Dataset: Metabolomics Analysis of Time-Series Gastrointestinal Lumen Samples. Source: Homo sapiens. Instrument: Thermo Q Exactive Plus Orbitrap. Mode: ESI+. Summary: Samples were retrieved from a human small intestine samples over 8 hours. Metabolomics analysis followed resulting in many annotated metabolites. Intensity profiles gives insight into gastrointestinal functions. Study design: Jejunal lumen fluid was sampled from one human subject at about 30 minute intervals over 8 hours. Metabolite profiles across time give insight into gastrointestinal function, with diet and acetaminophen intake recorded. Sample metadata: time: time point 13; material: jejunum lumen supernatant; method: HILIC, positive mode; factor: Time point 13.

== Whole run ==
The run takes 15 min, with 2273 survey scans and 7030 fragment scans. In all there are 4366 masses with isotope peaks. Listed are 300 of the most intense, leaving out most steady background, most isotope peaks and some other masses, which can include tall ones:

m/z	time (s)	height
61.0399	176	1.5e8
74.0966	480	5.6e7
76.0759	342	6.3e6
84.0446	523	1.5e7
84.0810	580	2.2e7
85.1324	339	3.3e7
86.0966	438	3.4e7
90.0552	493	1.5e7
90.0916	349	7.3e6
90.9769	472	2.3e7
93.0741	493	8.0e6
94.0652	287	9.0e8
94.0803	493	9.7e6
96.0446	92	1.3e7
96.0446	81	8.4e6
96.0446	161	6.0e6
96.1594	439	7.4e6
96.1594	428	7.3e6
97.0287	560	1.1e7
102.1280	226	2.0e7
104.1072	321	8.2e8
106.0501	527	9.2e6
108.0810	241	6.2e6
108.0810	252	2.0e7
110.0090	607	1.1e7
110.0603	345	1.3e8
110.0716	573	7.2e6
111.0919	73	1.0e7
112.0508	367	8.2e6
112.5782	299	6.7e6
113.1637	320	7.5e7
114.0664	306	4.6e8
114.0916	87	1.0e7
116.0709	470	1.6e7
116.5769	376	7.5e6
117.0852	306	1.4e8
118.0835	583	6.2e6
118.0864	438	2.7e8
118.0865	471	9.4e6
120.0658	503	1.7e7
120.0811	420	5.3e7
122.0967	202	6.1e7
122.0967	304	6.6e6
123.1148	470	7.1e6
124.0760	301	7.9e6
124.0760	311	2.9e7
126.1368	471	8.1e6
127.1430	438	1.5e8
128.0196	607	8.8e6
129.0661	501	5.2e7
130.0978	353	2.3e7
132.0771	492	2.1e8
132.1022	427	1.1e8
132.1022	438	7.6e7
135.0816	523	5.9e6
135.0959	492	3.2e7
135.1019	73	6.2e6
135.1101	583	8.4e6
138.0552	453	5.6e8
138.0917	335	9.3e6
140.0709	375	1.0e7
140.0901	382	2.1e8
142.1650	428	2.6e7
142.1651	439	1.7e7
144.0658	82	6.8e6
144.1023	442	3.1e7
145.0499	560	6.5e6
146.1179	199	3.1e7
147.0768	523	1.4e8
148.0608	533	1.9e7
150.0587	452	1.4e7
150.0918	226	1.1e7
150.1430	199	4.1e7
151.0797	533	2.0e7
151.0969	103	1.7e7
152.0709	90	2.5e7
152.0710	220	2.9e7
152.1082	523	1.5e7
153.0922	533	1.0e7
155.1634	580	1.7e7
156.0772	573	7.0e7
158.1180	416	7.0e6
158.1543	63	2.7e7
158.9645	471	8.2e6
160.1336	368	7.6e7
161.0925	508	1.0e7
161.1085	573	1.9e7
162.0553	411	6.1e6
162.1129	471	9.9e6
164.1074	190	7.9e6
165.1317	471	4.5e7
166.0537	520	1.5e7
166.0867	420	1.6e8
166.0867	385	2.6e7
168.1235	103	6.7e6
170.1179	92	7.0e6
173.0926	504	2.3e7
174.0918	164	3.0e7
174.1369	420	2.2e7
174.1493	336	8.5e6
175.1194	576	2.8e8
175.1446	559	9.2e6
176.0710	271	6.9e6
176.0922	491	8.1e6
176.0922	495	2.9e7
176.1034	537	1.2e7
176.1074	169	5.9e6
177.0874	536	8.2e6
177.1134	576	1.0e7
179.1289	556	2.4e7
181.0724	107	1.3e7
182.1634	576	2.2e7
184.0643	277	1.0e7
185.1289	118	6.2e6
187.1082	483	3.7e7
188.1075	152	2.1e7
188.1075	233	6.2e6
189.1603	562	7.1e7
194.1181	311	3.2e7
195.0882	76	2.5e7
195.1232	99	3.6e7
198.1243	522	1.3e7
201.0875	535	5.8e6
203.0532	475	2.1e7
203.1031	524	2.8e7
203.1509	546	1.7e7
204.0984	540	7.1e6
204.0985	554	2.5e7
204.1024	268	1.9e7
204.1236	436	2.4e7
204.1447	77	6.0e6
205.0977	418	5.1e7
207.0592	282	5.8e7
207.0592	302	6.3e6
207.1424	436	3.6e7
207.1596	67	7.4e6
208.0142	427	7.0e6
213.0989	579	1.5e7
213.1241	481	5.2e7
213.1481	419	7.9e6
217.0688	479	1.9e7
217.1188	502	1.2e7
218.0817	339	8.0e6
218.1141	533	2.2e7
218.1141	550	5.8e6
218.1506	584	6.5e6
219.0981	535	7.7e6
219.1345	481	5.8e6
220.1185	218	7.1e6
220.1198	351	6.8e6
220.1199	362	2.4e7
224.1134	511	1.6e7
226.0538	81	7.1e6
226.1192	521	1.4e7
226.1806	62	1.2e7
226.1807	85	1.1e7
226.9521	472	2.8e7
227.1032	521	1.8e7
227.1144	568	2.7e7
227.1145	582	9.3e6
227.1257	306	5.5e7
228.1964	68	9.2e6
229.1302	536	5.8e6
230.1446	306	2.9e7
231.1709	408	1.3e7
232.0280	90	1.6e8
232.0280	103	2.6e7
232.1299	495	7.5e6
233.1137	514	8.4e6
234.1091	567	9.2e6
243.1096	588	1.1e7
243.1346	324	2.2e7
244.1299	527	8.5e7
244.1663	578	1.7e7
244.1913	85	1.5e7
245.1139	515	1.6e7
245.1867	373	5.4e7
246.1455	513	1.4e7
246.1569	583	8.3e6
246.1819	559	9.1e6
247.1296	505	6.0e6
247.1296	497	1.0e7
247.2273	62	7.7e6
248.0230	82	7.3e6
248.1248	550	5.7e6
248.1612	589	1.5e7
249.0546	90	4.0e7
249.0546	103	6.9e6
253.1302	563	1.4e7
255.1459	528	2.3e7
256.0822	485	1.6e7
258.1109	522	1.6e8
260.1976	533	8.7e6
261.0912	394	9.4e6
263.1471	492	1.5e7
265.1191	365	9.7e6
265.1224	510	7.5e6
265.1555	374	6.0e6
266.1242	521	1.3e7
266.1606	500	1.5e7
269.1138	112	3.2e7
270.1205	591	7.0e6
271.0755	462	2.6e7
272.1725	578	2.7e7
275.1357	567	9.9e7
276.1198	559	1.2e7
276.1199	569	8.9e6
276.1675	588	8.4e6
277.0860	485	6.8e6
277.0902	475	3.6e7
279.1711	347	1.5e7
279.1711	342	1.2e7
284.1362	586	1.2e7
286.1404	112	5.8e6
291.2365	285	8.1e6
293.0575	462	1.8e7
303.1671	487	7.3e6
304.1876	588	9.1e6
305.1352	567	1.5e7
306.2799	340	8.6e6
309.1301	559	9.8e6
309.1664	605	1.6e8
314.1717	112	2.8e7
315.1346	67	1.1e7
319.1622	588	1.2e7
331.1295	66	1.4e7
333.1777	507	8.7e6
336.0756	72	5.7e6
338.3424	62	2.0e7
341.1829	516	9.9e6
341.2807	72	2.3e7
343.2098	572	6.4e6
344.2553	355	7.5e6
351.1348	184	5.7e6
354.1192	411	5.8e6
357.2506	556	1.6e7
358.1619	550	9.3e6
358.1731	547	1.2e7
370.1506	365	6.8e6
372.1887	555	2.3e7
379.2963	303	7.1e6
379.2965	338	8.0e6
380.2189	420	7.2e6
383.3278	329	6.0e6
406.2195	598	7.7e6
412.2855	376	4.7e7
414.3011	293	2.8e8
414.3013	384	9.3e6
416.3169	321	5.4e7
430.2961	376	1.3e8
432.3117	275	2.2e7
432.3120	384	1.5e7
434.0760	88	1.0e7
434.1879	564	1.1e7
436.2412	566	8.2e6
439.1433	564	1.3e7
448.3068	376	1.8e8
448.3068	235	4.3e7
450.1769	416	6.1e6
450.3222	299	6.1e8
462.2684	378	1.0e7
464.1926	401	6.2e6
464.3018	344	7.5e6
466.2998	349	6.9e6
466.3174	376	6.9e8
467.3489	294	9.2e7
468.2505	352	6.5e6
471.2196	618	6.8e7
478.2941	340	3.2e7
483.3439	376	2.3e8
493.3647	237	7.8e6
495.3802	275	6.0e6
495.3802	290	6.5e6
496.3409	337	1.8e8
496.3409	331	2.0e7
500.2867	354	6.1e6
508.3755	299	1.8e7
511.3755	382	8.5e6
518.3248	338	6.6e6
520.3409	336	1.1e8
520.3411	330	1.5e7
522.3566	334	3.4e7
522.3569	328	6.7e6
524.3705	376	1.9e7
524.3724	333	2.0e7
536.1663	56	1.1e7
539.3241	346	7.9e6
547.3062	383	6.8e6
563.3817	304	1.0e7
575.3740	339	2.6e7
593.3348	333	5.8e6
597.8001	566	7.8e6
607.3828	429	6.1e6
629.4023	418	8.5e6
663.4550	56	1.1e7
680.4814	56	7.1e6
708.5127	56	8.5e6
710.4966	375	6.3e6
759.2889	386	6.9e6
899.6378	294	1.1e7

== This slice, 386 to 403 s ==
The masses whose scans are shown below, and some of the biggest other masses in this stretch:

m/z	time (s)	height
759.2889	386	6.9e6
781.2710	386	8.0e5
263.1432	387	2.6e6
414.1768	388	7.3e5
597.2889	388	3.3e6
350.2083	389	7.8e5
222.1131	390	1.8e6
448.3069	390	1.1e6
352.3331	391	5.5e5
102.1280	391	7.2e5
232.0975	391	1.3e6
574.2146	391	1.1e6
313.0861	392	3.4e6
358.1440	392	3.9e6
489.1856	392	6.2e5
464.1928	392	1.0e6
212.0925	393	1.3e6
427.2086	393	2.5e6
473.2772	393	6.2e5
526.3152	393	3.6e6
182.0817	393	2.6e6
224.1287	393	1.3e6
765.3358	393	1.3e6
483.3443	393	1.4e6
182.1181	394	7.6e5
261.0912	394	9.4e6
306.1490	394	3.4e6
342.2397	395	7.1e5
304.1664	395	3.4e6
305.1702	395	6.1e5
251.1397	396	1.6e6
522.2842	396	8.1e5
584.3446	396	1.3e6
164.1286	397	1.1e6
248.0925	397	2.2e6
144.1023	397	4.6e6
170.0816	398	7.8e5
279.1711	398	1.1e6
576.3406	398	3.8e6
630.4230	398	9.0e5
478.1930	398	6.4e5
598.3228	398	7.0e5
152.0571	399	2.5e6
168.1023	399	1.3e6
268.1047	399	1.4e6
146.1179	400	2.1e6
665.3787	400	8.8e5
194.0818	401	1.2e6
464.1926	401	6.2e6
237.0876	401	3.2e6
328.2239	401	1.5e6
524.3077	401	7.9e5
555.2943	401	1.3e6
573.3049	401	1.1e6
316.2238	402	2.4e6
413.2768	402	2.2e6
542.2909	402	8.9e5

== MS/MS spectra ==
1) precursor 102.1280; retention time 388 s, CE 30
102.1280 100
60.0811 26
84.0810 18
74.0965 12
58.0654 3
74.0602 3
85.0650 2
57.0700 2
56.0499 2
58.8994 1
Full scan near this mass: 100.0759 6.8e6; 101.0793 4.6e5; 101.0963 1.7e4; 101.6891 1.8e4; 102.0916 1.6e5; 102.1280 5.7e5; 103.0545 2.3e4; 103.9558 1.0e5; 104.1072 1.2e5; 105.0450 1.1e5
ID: The ion is C6H16N+.
Peak formulas, by exact mass: 57.0700 C4H9+ (loss of C2H7N); 58.0654 C3H8N+ (loss of C3H8); 60.0811 C3H10N+ (loss of C3H6); 74.0965 C4H12N+ (loss of C2H4); 102.1280 C6H16N+ precursor

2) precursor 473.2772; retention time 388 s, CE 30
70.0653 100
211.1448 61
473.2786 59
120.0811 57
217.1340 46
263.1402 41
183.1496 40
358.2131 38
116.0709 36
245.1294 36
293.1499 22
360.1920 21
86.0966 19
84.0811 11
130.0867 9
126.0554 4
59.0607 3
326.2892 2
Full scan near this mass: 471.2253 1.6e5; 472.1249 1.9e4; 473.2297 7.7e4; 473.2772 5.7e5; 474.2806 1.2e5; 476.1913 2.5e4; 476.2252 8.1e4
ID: Ion C25H37N4O5+, likely [M+H]+ of C25H36N4O5; structure open.
Candidates for C25H36N4O5 [M+H]+, with the chance of each: CC(C)CC(N)C(=O)N1CCCC1C(=O)NC(Cc1ccccc1)C(=O)N1CCCC1C(=O)O (in silico): 12%; CCC(C)C(N)C(=O)N1CCCC1C(=O)NC(Cc1ccccc1)C(=O)N1CCCC1C(=O)O (in silico): 6%; not listed: 82%
Peak formulas, by exact mass: 70.0653 C4H8N+; 84.0811 C5H10N+; 86.0966 C5H12N+; 116.0709 C5H10NO2+; 120.0811 C8H10N+; 126.0554 C6H8NO2+; 130.0867 C6H12NO2+; 183.1496 C10H19N2O+; 211.1448 C11H19N2O2+; 217.1340 C13H17N2O+; 245.1294 C14H17N2O2+; 263.1402 C14H19N2O3+; 293.1499 C15H21N2O4+; 358.2131 C20H28N3O3+; 360.1920 C19H26N3O4+; 473.2786 C25H37N4O5+ precursor

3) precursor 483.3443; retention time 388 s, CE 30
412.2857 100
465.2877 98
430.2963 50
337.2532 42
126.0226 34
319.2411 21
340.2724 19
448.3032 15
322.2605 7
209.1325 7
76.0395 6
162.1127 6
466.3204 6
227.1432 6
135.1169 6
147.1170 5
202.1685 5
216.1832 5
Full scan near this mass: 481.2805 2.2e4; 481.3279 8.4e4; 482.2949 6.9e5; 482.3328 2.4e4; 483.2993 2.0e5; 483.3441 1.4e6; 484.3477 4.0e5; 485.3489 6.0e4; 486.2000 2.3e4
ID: [M+NH4]+ of C26H43NO6: glycocholic acid, CC(CCC(=O)NCC(=O)O)C1CCC2C3C(O)CC4CC(O)CCC4(C)C3CC(O)C12C, or an isomer much like it.
Candidates for C26H43NO6 [M+NH4]+, with the chance of each: glycohyocholic acid, CC(CCC(=O)NCC(=O)O)C1CCC2C3C(O)C(O)C4CC(O)CCC4(C)C3CCC12C: 5%; glycocholic acid, CC(CCC(=O)NCC(=O)O)C1CCC2C3C(O)CC4CC(O)CCC4(C)C3CC(O)C12C: 5%; CC(CCC(=O)NCC(=O)O)C1CCC2C3(O)CCC4CC(O)CCC4(C)C3CC(O)C12C: 4%; not listed: 86%
Peak formulas, by exact mass: 76.0395 C2H6NO2+; 135.1169 C10H15+; 147.1170 C11H15+; 162.1127 C7H16NO3+; 209.1325 C16H17+; 227.1432 C16H19O+; 322.2605 C16H36NO5+; 337.2532 C24H33O+; 412.2857 C26H38NO3+; 430.2963 C26H40NO4+ (loss of 2 H2O + NH3)

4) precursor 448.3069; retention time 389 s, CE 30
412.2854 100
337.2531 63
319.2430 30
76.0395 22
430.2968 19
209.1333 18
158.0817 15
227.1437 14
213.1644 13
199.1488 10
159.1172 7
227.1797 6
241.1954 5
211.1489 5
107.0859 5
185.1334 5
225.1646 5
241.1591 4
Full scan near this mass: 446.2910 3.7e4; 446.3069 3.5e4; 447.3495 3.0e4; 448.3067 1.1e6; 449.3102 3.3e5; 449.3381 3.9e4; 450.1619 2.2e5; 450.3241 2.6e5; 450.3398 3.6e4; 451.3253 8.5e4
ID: [M+H-H2O]+ of glycocholic acid (C26H43NO6); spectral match. CC(CCC(=O)NCC(=O)O)C1CCC2C3C(O)CC4CC(O)CCC4(C)C3CC(O)C12C.
Peak formulas, by exact mass: 76.0395 C2H6NO2+; 107.0859 C8H11+; 158.0817 C7H12NO3+ (piece *C(C)CCC(=O)NCC(=O)O); 159.1172 C12H15+; 185.1334 C14H17+; 199.1488 C15H19+; 209.1333 C16H17+; 211.1489 C16H19+; 213.1644 C16H21+; 225.1646 C17H21+; 227.1437 C16H19O+; 227.1797 C17H23+; 241.1591 C17H21O+; 241.1954 C18H25+; 319.2430 C24H31+; 337.2531 C24H33O+; 412.2854 C26H38NO3+ (loss of 2 H2O); 430.2968 C26H40NO4+ (loss of H2O)

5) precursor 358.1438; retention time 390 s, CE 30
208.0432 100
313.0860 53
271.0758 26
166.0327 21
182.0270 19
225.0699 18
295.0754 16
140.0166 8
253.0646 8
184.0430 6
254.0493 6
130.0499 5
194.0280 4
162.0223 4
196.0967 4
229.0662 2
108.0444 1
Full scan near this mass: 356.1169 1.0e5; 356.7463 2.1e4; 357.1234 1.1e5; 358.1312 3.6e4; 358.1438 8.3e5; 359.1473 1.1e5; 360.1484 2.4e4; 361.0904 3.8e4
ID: Ion formula probably C15H24N3O5S+.
Candidates for C15H20N2O5S [M+NH4]+, with the chance of each: CCOC(=O)C(CSc1cc(NC(C)=O)ccc1O)NC(C)=O (in silico): 11%; not listed: 89%
Peak formulas, by exact mass: 130.0499 C5H8NO3+; 140.0166 C6H6NOS+; 166.0327 C8H8NOS+; 182.0270 C8H8NO2S+; 184.0430 C8H10NO2S+; 194.0280 C9H8NO2S+; 208.0432 C10H10NO2S+; 225.0699 C10H13N2O2S+; 253.0646 C11H13N2O3S+; 254.0493 C11H12NO4S+; 271.0758 C11H15N2O4S+ (loss of C4H9NO); 295.0754 C13H15N2O4S+; 313.0860 C13H17N2O5S+ (loss of C2H7N)

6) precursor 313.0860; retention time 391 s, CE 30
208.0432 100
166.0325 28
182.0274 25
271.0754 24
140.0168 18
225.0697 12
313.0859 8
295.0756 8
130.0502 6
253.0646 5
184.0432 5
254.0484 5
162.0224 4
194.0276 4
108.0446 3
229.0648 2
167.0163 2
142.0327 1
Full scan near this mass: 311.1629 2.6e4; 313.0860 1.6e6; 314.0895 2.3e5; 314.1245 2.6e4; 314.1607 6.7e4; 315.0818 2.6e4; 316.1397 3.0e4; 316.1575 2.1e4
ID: Appears at about the same time as scan 5, which has this ion among its fragments, so it may be a piece broken off in the ion source. Without that clue: Likely Acetaminophen mercapturate, CC(=O)Nc1ccc(O)c(SCC(NC(C)=O)C(=O)O)c1 (C13H16N2O5S, [M+H]+).
Candidates for C13H16N2O5S [M+H]+, with the chance of each: Acetaminophen mercapturate, CC(=O)Nc1ccc(O)c(SCC(NC(C)=O)C(=O)O)c1: 75%; not listed: 25%
Peak formulas, by exact mass: 130.0502 C5H8NO3+ (piece *CC(NC(C)=O)C(=O)O); 140.0168 C6H6NOS+; 162.0224 C5H8NO3S+ (piece *SCC(NC(C)=O)C(=O)O); 166.0325 C8H8NOS+; 182.0274 C8H8NO2S+ (piece *Sc1cc(NC(C)=O)ccc1O); 184.0432 C8H10NO2S+ (piece *Sc1cc(NC(C)=O)ccc1O); 194.0276 C9H8NO2S+; 208.0432 C10H10NO2S+; 225.0697 C10H13N2O2S+ (loss of C3H4O3); 253.0646 C11H13N2O3S+ (loss of C2H4O2); 254.0484 C11H12NO4S+ (loss of C2H5NO); 271.0754 C11H15N2O4S+ (loss of C2H2O); 295.0756 C13H15N2O4S+ (loss of H2O); 313.0859 C13H17N2O5S+ precursor

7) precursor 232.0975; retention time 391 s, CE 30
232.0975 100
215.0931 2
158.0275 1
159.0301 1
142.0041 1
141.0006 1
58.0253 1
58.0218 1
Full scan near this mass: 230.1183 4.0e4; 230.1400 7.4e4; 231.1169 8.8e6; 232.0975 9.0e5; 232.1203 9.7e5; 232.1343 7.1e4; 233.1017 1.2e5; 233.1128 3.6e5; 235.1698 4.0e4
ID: Ion formula probably C13H14NO3+. May be an in-source fragment. The spectrum may be mixed.

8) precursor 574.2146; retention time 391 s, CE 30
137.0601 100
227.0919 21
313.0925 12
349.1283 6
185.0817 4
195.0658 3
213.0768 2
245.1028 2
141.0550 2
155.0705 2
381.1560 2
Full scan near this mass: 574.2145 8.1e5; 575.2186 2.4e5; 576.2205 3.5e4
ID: Ion C25H36NO14+, likely [M+NH4]+ of C25H32O14; structure open.
Peak formulas, by exact mass: 137.0601 C8H9O2+; 227.0919 C11H15O5+; 313.0925 C14H17O8+; 349.1283 C18H21O7+

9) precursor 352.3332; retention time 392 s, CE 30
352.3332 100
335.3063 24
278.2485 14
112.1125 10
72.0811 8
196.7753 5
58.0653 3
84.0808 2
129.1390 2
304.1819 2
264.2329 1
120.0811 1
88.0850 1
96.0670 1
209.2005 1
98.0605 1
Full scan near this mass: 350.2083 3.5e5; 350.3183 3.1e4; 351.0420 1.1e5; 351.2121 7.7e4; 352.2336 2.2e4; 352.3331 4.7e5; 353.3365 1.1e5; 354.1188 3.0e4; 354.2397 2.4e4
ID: Ion C21H42N3O+, likely [M+H]+ of C21H41N3O; structure open. Class: Carboximidic acids and derivatives.
Peak formulas, by exact mass: 58.0653 C3H8N+; 72.0811 C4H10N+; 84.0808 C5H10N+; 112.1125 C7H14N+; 120.0811 C8H10N+; 129.1390 C7H17N2+; 264.2329 C17H30NO+ (loss of C4H12N2); 278.2485 C18H32NO+ (loss of C3H10N2); 335.3063 C21H39N2O+ (loss of NH3); 352.3332 C21H42N3O+ precursor

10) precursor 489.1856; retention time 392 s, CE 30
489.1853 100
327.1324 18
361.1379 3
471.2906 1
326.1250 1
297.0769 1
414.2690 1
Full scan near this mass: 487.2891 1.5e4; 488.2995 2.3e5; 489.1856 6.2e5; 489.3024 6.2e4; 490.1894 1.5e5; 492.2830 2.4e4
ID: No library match. No formula scored well. Mass differences fit C6H10O5 to 327.1324.

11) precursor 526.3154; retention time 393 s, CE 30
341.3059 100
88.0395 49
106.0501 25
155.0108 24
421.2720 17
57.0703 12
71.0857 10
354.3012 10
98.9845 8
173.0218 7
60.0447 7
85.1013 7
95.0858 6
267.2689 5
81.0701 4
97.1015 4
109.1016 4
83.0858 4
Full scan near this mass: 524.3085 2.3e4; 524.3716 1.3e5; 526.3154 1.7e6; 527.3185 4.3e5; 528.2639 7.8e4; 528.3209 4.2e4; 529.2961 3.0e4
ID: Tentatively the lipid LPS 18:0 (C24H48NO9P, [M+H]+).
Peak formulas, by exact mass: 57.0703 C4H9+; 60.0447 C2H6NO+; 71.0857 C5H11+; 81.0701 C6H9+; 85.1013 C6H13+; 88.0395 C3H6NO2+; 95.0858 C7H11+; 98.9845 H4O4P+; 106.0501 C3H8NO3+; 155.0108 C3H8O5P+; 173.0218 C3H10O6P+; 267.2689 C18H35O+; 341.3059 C21H41O3+; 354.3012 C21H40NO3+; 421.2720 C21H42O6P+

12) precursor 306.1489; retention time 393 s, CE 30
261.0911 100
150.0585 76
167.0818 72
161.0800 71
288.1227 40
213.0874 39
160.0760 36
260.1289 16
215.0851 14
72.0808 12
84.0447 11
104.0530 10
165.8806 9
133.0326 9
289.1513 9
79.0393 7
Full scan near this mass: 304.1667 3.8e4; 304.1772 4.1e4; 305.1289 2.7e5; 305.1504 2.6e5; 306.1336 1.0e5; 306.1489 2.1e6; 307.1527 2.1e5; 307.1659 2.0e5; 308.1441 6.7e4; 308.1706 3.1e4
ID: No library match. Formula candidates: C12H24N3O4S+ 0.85. Top candidate: [M+H]+ of C12H23N3O4S. If C12H24N3O4S+: fragments: 261.0911 C10H17N2O4S+, 215.0851 C9H15N2O2S+, 213.0874 C9H13N2O4+, 167.0818 C8H11N2O2+, 160.0760 C10H10NO+, 150.0585 C5H12NO2S+, 133.0326 C5H9O2S+, 104.0530 C4H10NS+, 84.0447 C4H6NO+, 79.0393 C2H7O3+, 72.0808 C4H10N+. Mass differences fit C2H7N to 261.0911, C3H9NO2 to 215.0851.

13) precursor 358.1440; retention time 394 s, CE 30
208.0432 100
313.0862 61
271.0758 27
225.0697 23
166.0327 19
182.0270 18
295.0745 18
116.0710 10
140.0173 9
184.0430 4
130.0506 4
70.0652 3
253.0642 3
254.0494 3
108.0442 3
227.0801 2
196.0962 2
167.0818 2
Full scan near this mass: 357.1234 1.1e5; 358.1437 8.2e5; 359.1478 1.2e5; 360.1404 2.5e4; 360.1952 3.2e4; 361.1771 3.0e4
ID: Ion formula probably C15H24N3O5S+.
Candidates for C15H20N2O5S [M+NH4]+, with the chance of each: CCOC(=O)C(CSc1cc(NC(C)=O)ccc1O)NC(C)=O (in silico): 11%; not listed: 89%
Peak formulas, by exact mass: 116.0710 C5H10NO2+; 140.0173 C6H6NOS+; 166.0327 C8H8NOS+; 182.0270 C8H8NO2S+; 184.0430 C8H10NO2S+; 208.0432 C10H10NO2S+; 225.0697 C10H13N2O2S+; 271.0758 C11H15N2O4S+ (loss of C4H9NO); 295.0745 C13H15N2O4S+; 313.0862 C13H17N2O5S+ (loss of C2H7N)

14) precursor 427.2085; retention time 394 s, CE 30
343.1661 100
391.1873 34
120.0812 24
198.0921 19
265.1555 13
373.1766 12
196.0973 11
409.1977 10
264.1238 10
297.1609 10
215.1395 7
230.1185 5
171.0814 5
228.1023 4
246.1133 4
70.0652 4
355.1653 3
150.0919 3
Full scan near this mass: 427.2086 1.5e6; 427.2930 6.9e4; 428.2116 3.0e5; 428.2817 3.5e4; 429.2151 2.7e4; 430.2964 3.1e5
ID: Ion C20H31N2O8+, likely [M+H]+ of C20H30N2O8; structure open.
Candidates for C20H30N2O8 [M+H]+, with the chance of each: CC(C)C(NC(=O)C(Cc1ccccc1)NCC(=O)C(O)C(O)C(O)CO)C(=O)O (in silico): 13%; not listed: 87%
Peak formulas, by exact mass: 120.0812 C8H10N+; 171.0814 C12H11O+; 196.0973 C10H14NO3+; 198.0921 C13H12NO+; 215.1395 C10H19N2O3+; 230.1185 C14H16NO2+; 264.1238 C14H18NO4+; 265.1555 C14H21N2O3+; 297.1609 C18H21N2O2+; 343.1661 C19H23N2O4+; 373.1766 C20H25N2O5+ (loss of 3 H2O); 391.1873 C20H27N2O6+ (loss of 2 H2O); 409.1977 C20H29N2O7+ (loss of H2O)

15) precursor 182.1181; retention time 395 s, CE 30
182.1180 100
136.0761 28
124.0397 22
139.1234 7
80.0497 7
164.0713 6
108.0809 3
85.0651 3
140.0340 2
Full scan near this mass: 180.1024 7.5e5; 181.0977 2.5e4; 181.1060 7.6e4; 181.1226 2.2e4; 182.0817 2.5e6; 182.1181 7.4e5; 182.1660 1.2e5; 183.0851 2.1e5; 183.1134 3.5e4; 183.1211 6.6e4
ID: Ion C10H16NO2+, likely [M+H]+ of C10H15NO2; structure open. The spectrum may be mixed.
Peak formulas, by exact mass: 80.0497 C5H6N+; 85.0651 C5H9O+ (loss of C5H7NO); 108.0809 C7H10N+ (loss of C3H6O2); 124.0397 C6H6NO2+ (loss of C4H10); 136.0761 C8H10NO+ (loss of C2H6O); 182.1180 C10H16NO2+ precursor

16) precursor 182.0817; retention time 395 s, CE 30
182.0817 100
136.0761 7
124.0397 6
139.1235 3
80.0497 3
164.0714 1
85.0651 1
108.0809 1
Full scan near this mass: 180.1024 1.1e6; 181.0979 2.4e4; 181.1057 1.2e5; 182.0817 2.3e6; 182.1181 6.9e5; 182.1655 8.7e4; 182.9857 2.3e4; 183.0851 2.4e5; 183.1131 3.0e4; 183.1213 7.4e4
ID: [M+H]+ of C9H11NO3; best candidate, uncertain: 3-hydroxypropyl pyridine-4-carboxylate, O=C(OCCCO)c1ccncc1.
Candidates for C9H11NO3 [M+H]+, with the chance of each: 3-hydroxypropyl pyridine-4-carboxylate, O=C(OCCCO)c1ccncc1: 50%; CC(O)COC(=O)c1ccncc1 (in silico): 8%; not listed: 42%
Peak formulas, by exact mass: 80.0497 C5H6N+; 85.0651 C5H9O+ (loss of C4H3NO2); 108.0809 C7H10N+ (loss of C2H2O3); 124.0397 C6H6NO2+ (loss of C3H6O); 136.0761 C8H10NO+ (loss of CH2O2); 164.0714 C9H10NO2+ (loss of H2O); 182.0817 C9H12NO3+ precursor

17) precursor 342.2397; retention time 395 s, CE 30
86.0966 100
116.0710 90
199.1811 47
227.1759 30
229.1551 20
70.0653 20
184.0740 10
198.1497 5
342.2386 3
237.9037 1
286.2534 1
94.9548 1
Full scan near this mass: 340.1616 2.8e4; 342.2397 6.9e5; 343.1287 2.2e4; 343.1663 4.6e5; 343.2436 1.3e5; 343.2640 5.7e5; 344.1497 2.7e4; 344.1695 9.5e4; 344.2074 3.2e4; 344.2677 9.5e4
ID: [M+H]+ of C17H31N3O4; a weak lead is Ile-Ile-Pro, CCC(C)C(N)C(=O)NC(C(=O)N1CCCC1C(=O)O)C(C)CC or something close to it.
Candidates for C17H31N3O4 [M+H]+, with the chance of each: Ile-Ile-Pro, CCC(C)C(N)C(=O)NC(C(=O)N1CCCC1C(=O)O)C(C)CC: 25%; Ile-Leu-Pro, CCC(C)C(N)C(=O)NC(CC(C)C)C(=O)N1CCCC1C(=O)O: 8%; Leu-Ile-Pro, CCC(C)C(NC(=O)C(N)CC(C)C)C(=O)N1CCCC1C(=O)O: 5%; Leu-Leu-Pro, CC(C)CC(N)C(=O)NC(CC(C)C)C(=O)N1CCCC1C(=O)O: 5%; not listed: 57%
Peak formulas, by exact mass: 70.0653 C4H8N+; 86.0966 C5H12N+; 116.0710 C5H10NO2+; 198.1497 C11H20NO2+; 199.1811 C11H23N2O+; 227.1759 C12H23N2O2+; 229.1551 C11H21N2O3+; 342.2386 C17H32N3O4+ precursor

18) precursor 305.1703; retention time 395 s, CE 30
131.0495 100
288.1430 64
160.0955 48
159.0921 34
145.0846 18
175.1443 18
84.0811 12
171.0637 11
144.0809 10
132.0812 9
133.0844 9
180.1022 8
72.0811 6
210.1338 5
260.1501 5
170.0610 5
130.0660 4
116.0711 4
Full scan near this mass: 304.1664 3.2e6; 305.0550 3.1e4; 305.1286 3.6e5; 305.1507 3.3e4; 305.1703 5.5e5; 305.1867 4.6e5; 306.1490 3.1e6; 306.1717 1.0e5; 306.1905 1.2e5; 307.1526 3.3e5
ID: Ion C16H22N3O3+, likely [M+H]+ of C16H21N3O3; structure open. What was isolated is the M+1 isotope of that ion. The spectrum may be mixed.

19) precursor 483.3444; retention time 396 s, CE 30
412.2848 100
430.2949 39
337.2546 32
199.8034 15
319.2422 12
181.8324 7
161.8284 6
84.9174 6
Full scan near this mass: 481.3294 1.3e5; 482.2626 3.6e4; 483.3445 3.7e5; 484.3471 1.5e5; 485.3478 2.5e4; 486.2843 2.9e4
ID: [M+NH4]+ of C26H43NO6; best candidate, uncertain: glycocholic acid, CC(CCC(=O)NCC(=O)O)C1CCC2C3C(O)CC4CC(O)CCC4(C)C3CC(O)C12C.
Candidates for C26H43NO6 [M+NH4]+, with the chance of each: glycocholic acid, CC(CCC(=O)NCC(=O)O)C1CCC2C3C(O)CC4CC(O)CCC4(C)C3CC(O)C12C: 67%; glycohyocholic acid, CC(CCC(=O)NCC(=O)O)C1CCC2C3C(O)C(O)C4CC(O)CCC4(C)C3CCC12C: 5%; not listed: 28%
Peak formulas, by exact mass: 319.2422 C24H31+; 412.2848 C26H38NO3+

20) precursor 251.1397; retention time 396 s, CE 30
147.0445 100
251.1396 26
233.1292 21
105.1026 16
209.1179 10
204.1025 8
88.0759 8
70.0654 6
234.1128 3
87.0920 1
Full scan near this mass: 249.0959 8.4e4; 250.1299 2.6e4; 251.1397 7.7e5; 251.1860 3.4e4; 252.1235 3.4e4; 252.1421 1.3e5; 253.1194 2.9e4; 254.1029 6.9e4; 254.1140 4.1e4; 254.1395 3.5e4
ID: Ion C13H19N2O3+, likely [M+H]+ of C13H18N2O3; structure open.
Candidates for C13H18N2O3 [M+H]+, with the chance of each: 1-Coumaroyl-2-hydroxyputrescine, NCCC(O)CNC(=O)C=Cc1ccc(O)cc1: 33%; not listed: 67%
Peak formulas, by exact mass: 70.0654 C4H8N+; 88.0759 C4H10NO+; 105.1026 C4H13N2O+; 147.0445 C9H7O2+; 204.1025 C12H14NO2+ (loss of CH5NO); 209.1179 C12H17O3+ (loss of CH2N2); 233.1292 C13H17N2O2+ (loss of H2O); 251.1396 C13H19N2O3+ precursor

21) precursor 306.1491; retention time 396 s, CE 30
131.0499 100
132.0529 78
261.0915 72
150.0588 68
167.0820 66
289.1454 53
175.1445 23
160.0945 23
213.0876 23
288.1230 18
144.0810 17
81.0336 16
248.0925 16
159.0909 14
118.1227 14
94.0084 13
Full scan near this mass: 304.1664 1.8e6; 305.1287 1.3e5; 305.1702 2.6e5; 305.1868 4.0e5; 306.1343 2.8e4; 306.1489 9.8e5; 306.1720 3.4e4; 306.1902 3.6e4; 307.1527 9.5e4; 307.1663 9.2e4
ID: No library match. Formula candidates: C12H24N3O4S+ 0.64. Top candidate: [M+H]+ of C12H23N3O4S. If C12H24N3O4S+: peaks explained: 261.0915 C10H17N2O4S+, 213.0876 C9H13N2O4+, 175.1445 C8H19N2O2+, 167.0820 C8H11N2O2+, 150.0588 C5H12NO2S+, 144.0810 C10H10N+, 131.0499 C9H7O+, 118.1227 C6H16NO+, 81.0336 C5H5O+. Mass differences fit C2H7N to 261.0915.

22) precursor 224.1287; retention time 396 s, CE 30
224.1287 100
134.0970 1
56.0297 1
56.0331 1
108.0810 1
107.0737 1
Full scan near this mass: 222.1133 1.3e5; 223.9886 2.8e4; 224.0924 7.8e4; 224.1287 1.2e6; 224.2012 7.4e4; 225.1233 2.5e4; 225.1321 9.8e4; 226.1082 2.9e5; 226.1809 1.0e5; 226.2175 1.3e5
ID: Ion formula probably C12H18NO3+. The call may need more than this one scan.
Peak formulas, by exact mass: 107.0737 C7H9N+•; 108.0810 C7H10N+; 134.0970 C9H12N+ (loss of C3H6O3); 224.1287 C12H18NO3+ precursor

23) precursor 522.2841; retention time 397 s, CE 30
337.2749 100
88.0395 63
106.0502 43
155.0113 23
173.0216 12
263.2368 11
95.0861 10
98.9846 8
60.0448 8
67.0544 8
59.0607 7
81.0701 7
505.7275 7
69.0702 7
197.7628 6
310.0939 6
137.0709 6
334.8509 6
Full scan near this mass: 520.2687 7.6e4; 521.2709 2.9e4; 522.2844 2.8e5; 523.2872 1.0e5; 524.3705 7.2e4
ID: Tentatively the lipid LPS 18:2 (C24H44NO9P, [M+H]+).
Peak formulas, by exact mass: 60.0448 C2H6NO+; 67.0544 C5H7+; 69.0702 C5H9+; 81.0701 C6H9+; 88.0395 C3H6NO2+; 95.0861 C7H11+; 98.9846 H4O4P+; 106.0502 C3H8NO3+; 155.0113 C3H8O5P+; 173.0216 C3H10O6P+; 263.2368 C18H31O+; 337.2749 C21H37O3+

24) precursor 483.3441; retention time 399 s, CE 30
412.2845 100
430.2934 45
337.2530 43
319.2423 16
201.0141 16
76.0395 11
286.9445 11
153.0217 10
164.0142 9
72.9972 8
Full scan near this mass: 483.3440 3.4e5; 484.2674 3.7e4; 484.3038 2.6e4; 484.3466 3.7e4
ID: [M+NH4]+ of C26H43NO6; best candidate, uncertain: glycocholic acid, CC(CCC(=O)NCC(=O)O)C1CCC2C3C(O)CC4CC(O)CCC4(C)C3CC(O)C12C.
Candidates for C26H43NO6 [M+NH4]+, with the chance of each: glycocholic acid, CC(CCC(=O)NCC(=O)O)C1CCC2C3C(O)CC4CC(O)CCC4(C)C3CC(O)C12C: 67%; glycohyocholic acid, CC(CCC(=O)NCC(=O)O)C1CCC2C3C(O)C(O)C4CC(O)CCC4(C)C3CCC12C: 5%; not listed: 28%
Peak formulas, by exact mass: 76.0395 C2H6NO2+; 201.0141 C6H5N2O6+; 319.2423 C24H31+; 337.2530 C24H33O+; 412.2845 C26H38NO3+

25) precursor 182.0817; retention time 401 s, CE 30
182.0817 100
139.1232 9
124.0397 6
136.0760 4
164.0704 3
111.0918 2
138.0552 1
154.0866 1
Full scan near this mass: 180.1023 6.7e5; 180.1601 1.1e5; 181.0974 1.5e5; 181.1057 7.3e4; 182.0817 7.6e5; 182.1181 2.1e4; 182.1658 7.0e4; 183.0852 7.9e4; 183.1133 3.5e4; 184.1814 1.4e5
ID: The ion is C9H12NO3+.
Peak formulas, by exact mass: 124.0397 C6H6NO2+ (loss of C3H6O); 136.0760 C8H10NO+ (loss of CH2O2); 138.0552 C7H8NO2+ (loss of C2H4O); 154.0866 C8H12NO2+ (loss of CO); 164.0704 C9H10NO2+ (loss of H2O); 182.0817 C9H12NO3+ precursor

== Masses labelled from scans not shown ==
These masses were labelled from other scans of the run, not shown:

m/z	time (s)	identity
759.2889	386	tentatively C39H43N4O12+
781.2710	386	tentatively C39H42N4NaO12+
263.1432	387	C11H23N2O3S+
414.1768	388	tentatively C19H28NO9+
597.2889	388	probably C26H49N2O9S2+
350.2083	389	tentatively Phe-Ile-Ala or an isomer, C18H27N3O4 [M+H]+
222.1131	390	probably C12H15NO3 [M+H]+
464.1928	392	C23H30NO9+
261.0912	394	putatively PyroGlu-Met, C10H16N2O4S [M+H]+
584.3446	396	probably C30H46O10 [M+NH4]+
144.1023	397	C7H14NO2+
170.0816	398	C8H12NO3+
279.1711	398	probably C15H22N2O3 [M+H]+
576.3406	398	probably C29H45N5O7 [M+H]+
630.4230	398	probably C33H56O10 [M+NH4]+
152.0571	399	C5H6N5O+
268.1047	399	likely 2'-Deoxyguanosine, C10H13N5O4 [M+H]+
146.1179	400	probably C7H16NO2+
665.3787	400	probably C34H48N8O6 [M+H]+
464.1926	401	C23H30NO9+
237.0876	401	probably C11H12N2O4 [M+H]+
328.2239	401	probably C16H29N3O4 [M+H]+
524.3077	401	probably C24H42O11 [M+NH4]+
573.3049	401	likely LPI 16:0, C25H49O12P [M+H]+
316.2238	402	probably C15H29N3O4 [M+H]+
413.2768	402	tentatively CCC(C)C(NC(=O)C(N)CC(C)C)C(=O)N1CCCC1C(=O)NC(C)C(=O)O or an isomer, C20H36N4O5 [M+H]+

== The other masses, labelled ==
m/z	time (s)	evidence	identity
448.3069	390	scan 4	putatively glycocholic acid, C26H43NO6 [M+H-H2O]+
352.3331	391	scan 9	probably C21H41N3O [M+H]+
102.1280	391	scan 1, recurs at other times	C6H16N+ (perhaps background, or a peak's tail)
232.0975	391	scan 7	tentatively C13H14NO3+ (the spectrum may be mixed)
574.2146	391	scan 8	probably C25H32O14 [M+NH4]+
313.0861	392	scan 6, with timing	likely Acetaminophen mercapturate, C13H16N2O5S [M+H]+, though it may just be an in-source fragment of the molecule that gives 358.1440 (tentatively C15H24N3O5S+)
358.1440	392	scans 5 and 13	tentatively C15H24N3O5S+
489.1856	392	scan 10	unknown
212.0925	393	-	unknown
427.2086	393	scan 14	probably C20H30N2O8 [M+H]+
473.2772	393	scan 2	probably C25H36N4O5 [M+H]+
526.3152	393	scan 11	tentatively LPS 18:0, C24H48NO9P [M+H]+
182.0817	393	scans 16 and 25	tentatively 3-hydroxypropyl pyridine-4-carboxylate, C9H11NO3 [M+H]+
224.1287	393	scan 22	tentatively C12H18NO3+
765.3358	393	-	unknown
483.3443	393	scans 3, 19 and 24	glycocholic acid or an isomer, C26H43NO6 [M+NH4]+
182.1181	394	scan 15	probably C10H15NO2 [M+H]+ (the spectrum may be mixed)
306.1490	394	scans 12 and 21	unknown
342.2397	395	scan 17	tentatively Ile-Ile-Pro or an isomer, C17H31N3O4 [M+H]+
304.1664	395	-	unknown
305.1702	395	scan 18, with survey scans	probably an isotope peak of 304.1664
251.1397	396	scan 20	probably C13H18N2O3 [M+H]+
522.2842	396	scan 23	tentatively LPS 18:2, C24H44NO9P [M+H]+
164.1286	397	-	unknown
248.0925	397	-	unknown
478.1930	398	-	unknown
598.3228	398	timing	probably [M+Na]+ of the molecule that gives 576.3406 (C29H45N5O7)
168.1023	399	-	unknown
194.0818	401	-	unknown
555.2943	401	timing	probably [M+H-H2O]+ of the molecule that gives 573.3049 (likely LPI 16:0)
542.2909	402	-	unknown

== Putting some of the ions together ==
- At 398 s, 2 masses probably come from one molecule, C29H45N5O7: 576.3406 [M+H]+ and 598.3228 [M+Na]+.
- At 401 s, 2 masses probably come from one molecule, likely LPI 16:0 (C25H49O12P): 573.3049 [M+H]+ and 555.2943 [M+H-H2O]+.